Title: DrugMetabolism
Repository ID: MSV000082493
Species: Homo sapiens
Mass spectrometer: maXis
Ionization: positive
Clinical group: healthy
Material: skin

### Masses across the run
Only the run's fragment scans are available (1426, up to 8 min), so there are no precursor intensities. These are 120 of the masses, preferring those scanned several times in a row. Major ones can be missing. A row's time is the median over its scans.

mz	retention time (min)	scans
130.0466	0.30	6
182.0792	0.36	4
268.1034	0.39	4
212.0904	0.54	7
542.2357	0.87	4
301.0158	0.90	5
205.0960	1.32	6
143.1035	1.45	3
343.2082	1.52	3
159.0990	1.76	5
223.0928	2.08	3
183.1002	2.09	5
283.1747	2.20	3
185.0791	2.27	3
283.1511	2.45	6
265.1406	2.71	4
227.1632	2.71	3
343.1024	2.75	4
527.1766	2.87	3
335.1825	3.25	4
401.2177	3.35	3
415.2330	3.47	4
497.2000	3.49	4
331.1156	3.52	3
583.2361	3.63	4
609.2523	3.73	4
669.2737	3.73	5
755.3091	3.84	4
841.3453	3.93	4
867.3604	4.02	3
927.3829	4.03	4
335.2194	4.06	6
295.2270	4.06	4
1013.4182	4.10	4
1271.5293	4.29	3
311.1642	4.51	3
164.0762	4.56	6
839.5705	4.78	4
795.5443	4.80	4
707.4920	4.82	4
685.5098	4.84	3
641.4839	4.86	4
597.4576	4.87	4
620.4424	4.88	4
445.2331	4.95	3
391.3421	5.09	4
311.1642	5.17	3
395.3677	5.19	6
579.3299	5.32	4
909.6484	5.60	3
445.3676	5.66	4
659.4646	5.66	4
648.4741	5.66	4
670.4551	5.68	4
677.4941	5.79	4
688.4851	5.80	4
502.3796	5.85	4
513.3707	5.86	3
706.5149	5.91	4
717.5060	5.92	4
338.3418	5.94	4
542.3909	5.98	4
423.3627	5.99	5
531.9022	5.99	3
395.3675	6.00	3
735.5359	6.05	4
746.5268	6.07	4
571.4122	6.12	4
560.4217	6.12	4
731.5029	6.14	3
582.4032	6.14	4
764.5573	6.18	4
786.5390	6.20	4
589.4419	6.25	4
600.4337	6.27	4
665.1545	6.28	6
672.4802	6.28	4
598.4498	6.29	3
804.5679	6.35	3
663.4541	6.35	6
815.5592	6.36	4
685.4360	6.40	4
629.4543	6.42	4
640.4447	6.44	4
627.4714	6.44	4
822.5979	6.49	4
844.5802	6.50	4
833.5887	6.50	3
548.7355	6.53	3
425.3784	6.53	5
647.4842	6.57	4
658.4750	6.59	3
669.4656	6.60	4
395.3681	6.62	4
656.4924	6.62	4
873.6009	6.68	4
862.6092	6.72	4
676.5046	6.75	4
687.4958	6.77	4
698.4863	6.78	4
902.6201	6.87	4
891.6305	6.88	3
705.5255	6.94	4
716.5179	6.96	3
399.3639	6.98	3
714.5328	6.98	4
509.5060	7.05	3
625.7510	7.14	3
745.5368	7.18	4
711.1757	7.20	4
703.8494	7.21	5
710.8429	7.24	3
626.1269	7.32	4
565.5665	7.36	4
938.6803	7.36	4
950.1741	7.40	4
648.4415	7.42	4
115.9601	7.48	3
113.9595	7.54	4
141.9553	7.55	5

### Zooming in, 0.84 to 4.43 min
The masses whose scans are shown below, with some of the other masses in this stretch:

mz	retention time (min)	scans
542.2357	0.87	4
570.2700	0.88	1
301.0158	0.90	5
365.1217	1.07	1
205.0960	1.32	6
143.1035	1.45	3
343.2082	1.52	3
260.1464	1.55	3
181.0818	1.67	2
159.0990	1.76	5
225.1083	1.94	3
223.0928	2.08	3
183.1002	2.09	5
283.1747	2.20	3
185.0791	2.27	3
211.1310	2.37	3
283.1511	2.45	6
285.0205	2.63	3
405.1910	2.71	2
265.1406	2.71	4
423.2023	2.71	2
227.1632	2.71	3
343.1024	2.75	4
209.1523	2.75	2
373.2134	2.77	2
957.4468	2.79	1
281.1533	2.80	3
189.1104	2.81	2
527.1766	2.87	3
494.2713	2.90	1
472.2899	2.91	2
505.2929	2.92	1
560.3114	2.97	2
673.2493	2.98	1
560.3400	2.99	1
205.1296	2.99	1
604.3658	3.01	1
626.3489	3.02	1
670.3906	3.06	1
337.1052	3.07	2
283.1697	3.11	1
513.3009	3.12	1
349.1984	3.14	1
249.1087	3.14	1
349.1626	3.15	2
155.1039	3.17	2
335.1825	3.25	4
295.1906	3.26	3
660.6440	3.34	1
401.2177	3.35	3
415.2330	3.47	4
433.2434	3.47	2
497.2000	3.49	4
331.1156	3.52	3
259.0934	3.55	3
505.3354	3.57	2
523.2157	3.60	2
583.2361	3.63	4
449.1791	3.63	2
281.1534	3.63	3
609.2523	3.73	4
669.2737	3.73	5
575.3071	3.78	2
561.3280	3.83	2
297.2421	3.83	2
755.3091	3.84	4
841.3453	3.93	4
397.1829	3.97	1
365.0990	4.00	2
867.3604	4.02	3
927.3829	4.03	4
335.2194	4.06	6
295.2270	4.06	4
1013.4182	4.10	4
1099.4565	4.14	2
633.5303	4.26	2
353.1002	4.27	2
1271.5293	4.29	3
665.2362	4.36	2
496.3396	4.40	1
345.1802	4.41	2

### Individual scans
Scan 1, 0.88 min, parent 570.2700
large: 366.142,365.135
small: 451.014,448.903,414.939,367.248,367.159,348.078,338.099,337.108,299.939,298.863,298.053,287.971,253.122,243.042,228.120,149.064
Candidate ion formulas, none certain: C26H45NNaO9S+, score 0.08.

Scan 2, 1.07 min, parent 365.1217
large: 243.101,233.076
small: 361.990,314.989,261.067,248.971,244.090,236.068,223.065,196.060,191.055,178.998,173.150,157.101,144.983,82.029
Precursor loses C5H8O4 to 233.076. By mass alone: 157.101 C12H13+, 82.029 C4H4NO+.

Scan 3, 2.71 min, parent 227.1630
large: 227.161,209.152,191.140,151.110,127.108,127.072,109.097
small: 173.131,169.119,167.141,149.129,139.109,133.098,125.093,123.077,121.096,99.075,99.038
C13H23O3+; most likely C13H22O3 as [M+H]+. No structure assigned.
Peaks:
  227.161 precursor
  209.152 C13H21O2+
  191.140 C13H19O+
  173.131 C13H17+
  167.141 C11H19O+
  151.110 C10H15O+
  139.109 C9H15O+

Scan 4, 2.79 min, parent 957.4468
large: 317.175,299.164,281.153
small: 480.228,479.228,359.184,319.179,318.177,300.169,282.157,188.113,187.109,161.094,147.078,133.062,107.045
Ion formula C50H69O18+; adduct and structure open.
Peaks:
  317.175 C19H25O4+
  299.164 C19H23O3+
  281.153 C19H21O2+
  187.109 C13H15O+

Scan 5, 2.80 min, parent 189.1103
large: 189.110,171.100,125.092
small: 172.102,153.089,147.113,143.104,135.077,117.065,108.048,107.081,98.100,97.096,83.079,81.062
[M+H]+ of Azelaic acid (C9H16O4); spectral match. O=C(O)CCCCCCCC(=O)O.
Peaks:
  189.110 precursor
  171.100 C9H15O3+
  153.089 C9H13O2+

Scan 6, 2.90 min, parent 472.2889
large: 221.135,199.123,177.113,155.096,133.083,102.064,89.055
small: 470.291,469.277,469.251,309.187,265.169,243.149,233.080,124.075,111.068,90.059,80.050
By mass alone: 102.064 C3H8N3O+, 80.050 C5H6N+.

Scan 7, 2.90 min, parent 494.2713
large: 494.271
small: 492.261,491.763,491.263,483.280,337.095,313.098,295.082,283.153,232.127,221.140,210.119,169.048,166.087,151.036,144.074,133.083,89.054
Ion formula probably C26H40NO8+. This ion alone may not settle the call.

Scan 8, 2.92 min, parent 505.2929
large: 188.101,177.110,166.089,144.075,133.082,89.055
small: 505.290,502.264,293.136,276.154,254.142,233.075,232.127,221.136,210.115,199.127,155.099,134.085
By mass alone: 144.075 C5H10N3O2+.

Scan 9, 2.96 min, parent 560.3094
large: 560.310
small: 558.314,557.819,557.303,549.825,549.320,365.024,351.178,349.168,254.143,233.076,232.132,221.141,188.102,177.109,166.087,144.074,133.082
Ion formula probably C27H46NO11+. A better scan would help confirm this.

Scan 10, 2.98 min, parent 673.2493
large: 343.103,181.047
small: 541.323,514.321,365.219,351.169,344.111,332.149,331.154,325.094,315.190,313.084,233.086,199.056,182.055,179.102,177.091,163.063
C34H41O14+; most likely C34H40O14 as [M+H]+. No structure assigned. A better scan would help confirm this.
Peaks:
  343.103 C15H19O9+
  331.154 C19H23O5+
  313.084 C21H13O3+
  181.047 C9H9O4+
  177.091 C11H13O2+

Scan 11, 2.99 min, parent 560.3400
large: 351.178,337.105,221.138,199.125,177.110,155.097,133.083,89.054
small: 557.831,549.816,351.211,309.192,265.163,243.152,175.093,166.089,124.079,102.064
By mass alone: 102.064 C3H8N3O+.

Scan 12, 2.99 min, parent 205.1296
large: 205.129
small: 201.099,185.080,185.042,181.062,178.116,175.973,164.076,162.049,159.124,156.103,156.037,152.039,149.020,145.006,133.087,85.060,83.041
Ion formula C10H18N2NaO+; adduct and structure open. A better scan would help confirm this.

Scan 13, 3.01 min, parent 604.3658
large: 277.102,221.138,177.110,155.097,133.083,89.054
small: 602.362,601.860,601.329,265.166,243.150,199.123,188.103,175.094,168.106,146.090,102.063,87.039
By mass alone: 146.090 C5H12N3O2+.

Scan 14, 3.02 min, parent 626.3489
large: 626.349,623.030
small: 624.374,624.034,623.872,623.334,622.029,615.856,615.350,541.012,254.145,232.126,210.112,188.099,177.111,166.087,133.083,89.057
Ion formula probably C32H52NO11+. A better scan would help confirm this.

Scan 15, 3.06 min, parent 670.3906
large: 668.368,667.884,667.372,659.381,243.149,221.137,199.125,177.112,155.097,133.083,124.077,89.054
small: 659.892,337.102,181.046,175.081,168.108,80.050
By mass alone: 124.077 C7H10NO+, 80.050 C5H6N+.

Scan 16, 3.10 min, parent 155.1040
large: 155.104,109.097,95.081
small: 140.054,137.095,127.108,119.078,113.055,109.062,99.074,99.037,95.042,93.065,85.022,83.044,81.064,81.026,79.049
Precursor loses CO to 127.108, CH2O2 to 109.097.

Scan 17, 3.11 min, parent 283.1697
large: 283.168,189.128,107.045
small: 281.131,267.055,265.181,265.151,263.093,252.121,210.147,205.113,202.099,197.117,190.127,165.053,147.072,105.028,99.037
Ion formula probably C19H23O2+.

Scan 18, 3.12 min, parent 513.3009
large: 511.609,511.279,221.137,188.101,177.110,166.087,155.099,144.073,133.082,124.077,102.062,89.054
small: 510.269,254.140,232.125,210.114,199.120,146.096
By mass alone: 146.096 C10H12N+, 124.077 C7H10NO+.

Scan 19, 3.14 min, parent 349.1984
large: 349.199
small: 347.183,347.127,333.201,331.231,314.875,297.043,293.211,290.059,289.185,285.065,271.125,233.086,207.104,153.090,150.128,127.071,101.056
Ion formula C20H29O5+; adduct and structure open. A better scan would help confirm this.

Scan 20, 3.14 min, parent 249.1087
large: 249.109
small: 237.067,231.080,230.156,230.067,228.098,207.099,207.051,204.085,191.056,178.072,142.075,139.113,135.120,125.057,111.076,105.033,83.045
Ion formula C12H18NaO4+; adduct and structure open. This ion alone may not settle the call.

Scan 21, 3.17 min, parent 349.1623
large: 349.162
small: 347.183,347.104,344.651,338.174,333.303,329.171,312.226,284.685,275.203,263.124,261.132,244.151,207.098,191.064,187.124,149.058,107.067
No confident match or formula.

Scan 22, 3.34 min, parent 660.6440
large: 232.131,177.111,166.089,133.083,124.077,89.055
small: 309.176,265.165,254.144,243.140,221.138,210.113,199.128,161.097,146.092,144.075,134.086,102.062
By mass alone: 144.075 C5H10N3O2+, 124.077 C7H10NO+.

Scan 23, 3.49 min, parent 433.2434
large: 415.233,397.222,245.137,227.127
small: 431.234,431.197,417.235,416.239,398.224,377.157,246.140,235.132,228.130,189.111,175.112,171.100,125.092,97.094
Ion formula probably C21H37O9+.
Peaks:
  415.233 C21H35O8+
  397.222 C21H33O7+
  245.137 C12H21O5+
  235.132 C14H19O3+
  227.127 C12H19O4+
  189.111 C9H17O4+
  175.112 C12H15O+
  171.100 C9H15O3+

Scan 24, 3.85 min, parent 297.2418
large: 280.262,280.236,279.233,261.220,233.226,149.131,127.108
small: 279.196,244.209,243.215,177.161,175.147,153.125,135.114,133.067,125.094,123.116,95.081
Ion formula C18H33O3+; adduct and structure open.
Peaks:
  279.233 C18H31O2+
  261.220 C18H29O+
  233.226 C17H29+
  177.161 C13H21+
  149.131 C11H17+
  125.094 C8H13O+
  123.116 C9H15+

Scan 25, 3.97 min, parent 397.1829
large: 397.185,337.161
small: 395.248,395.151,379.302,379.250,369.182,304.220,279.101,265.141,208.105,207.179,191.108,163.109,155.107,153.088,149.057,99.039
Ion formula probably C18H30NaO8+.
Peaks:
  397.185 precursor
  337.161 C16H26NaO6+
  265.141 C13H22NaO4+
  163.109 C9H16NaO+
  155.107 C9H15O2+
  153.088 C7H14NaO2+
  149.057 C7H10NaO2+

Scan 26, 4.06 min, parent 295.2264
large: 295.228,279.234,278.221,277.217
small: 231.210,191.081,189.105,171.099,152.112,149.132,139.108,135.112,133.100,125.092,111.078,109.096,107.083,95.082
Ion formula C18H31O3+; adduct and structure open.
Peaks:
  295.228 precursor
  277.217 C18H29O2+
  231.210 C17H27+
  171.099 C9H15O3+
  149.132 C11H17+
  133.100 C10H13+
  111.078 C7H11O+

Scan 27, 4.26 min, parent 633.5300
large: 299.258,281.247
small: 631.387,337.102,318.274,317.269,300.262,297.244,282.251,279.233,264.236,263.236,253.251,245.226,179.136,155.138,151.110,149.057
Ion formula C36H73O8+; adduct and structure open.
Peaks:
  317.269 C18H37O4+
  299.258 C18H35O3+
  297.244 C18H33O3+
  281.247 C18H33O2+
  279.233 C18H31O2+
  263.236 C18H31O+
  253.251 C17H33O+
  245.226 C18H29+

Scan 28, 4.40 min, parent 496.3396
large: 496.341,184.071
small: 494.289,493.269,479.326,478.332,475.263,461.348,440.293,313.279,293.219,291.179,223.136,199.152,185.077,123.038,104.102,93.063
Ion formula C24H51NO7P+; adduct and structure open. Likely class: Glycerophospholipids.
Peaks:
  496.341 precursor
  184.071 C5H15NO4P+

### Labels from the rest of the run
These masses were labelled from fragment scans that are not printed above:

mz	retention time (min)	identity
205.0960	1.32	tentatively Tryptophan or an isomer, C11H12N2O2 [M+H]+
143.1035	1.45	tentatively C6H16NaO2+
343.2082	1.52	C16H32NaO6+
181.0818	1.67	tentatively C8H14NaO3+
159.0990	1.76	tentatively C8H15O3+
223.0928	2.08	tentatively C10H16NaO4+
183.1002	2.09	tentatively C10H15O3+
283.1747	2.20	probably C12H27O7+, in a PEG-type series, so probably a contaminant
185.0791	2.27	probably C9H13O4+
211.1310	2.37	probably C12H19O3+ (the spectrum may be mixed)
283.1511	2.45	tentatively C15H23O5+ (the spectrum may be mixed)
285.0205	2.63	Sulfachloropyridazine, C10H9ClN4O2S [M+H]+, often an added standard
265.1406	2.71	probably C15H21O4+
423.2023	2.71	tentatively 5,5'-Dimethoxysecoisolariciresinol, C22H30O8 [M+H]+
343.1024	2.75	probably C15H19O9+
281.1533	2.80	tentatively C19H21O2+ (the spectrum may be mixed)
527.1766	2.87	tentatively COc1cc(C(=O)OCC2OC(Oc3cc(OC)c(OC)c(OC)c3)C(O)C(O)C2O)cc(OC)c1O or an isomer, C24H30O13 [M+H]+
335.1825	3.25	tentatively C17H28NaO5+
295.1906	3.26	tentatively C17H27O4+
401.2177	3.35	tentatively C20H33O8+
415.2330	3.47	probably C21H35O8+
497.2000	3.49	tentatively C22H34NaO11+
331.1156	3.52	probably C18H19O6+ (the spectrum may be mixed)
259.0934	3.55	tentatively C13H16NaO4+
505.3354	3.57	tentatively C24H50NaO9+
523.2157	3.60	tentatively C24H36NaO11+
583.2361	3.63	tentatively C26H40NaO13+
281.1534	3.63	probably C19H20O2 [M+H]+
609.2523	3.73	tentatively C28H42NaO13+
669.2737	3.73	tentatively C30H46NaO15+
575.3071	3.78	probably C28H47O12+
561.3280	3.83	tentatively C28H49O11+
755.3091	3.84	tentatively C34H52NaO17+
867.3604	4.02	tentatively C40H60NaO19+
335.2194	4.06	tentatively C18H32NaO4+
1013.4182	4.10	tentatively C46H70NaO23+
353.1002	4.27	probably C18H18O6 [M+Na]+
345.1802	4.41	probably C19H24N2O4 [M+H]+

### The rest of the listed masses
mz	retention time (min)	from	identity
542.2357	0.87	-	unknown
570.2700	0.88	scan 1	unknown
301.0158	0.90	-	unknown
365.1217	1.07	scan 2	unknown
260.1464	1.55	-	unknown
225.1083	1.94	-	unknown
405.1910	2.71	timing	probably [M+H-H2O]+ of the molecule that gives 423.2023 (tentatively 5,5'-Dimethoxysecoisolariciresinol)
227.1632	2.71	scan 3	probably C13H22O3 [M+H]+
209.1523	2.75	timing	probably [M+H-H2O]+ of the molecule that gives 227.1632 (C13H22O3)
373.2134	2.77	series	likely an ethoxylated polymer, in a series 44.026 Da apart in neutral mass
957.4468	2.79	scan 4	C50H69O18+
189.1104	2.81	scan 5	putatively Azelaic acid, C9H16O4 [M+H]+
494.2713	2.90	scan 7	tentatively C26H40NO8+
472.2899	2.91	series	likely an ethoxylated polymer, in a series 44.026 Da apart in neutral mass
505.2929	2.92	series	likely an ethoxylated polymer, in a series 44.026 Da apart in neutral mass
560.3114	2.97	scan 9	tentatively C27H46NO11+, in a PEG-type series, so probably a contaminant
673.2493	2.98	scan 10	probably C34H40O14 [M+H]+
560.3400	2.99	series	likely an ethoxylated polymer, in a series 44.026 Da apart in neutral mass
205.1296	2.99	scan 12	probably C10H18N2NaO+
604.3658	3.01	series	likely an ethoxylated polymer, in a series 44.026 Da apart in neutral mass
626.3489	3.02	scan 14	tentatively C32H52NO11+, in a PEG-type series, so probably a contaminant
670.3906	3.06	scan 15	unknown
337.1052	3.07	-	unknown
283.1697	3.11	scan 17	tentatively C19H23O2+
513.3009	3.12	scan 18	unknown
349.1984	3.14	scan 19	probably C20H29O5+
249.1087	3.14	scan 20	probably C12H18NaO4+
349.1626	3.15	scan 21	unknown
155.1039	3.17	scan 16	unknown
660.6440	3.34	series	likely an ethoxylated polymer, in a series 44.026 Da apart in neutral mass
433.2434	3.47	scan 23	tentatively C21H37O9+
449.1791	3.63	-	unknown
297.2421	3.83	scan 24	C18H33O3+
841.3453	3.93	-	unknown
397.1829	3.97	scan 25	tentatively C18H30NaO8+
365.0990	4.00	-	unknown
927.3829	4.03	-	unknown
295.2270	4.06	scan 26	C18H31O3+
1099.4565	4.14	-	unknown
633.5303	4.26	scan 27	C36H73O8+
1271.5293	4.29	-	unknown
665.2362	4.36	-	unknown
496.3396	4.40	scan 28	C24H51NO7P+

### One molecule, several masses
- At 2.71 min, 2 masses probably come from one molecule, tentatively 5,5'-Dimethoxysecoisolariciresinol (C22H30O8): 423.2023 [M+H]+ and 405.1910 [M+H-H2O]+.
- At 2.71 min, 2 masses probably come from one molecule, C13H22O3: 227.1632 [M+H]+ and 209.1523 [M+H-H2O]+.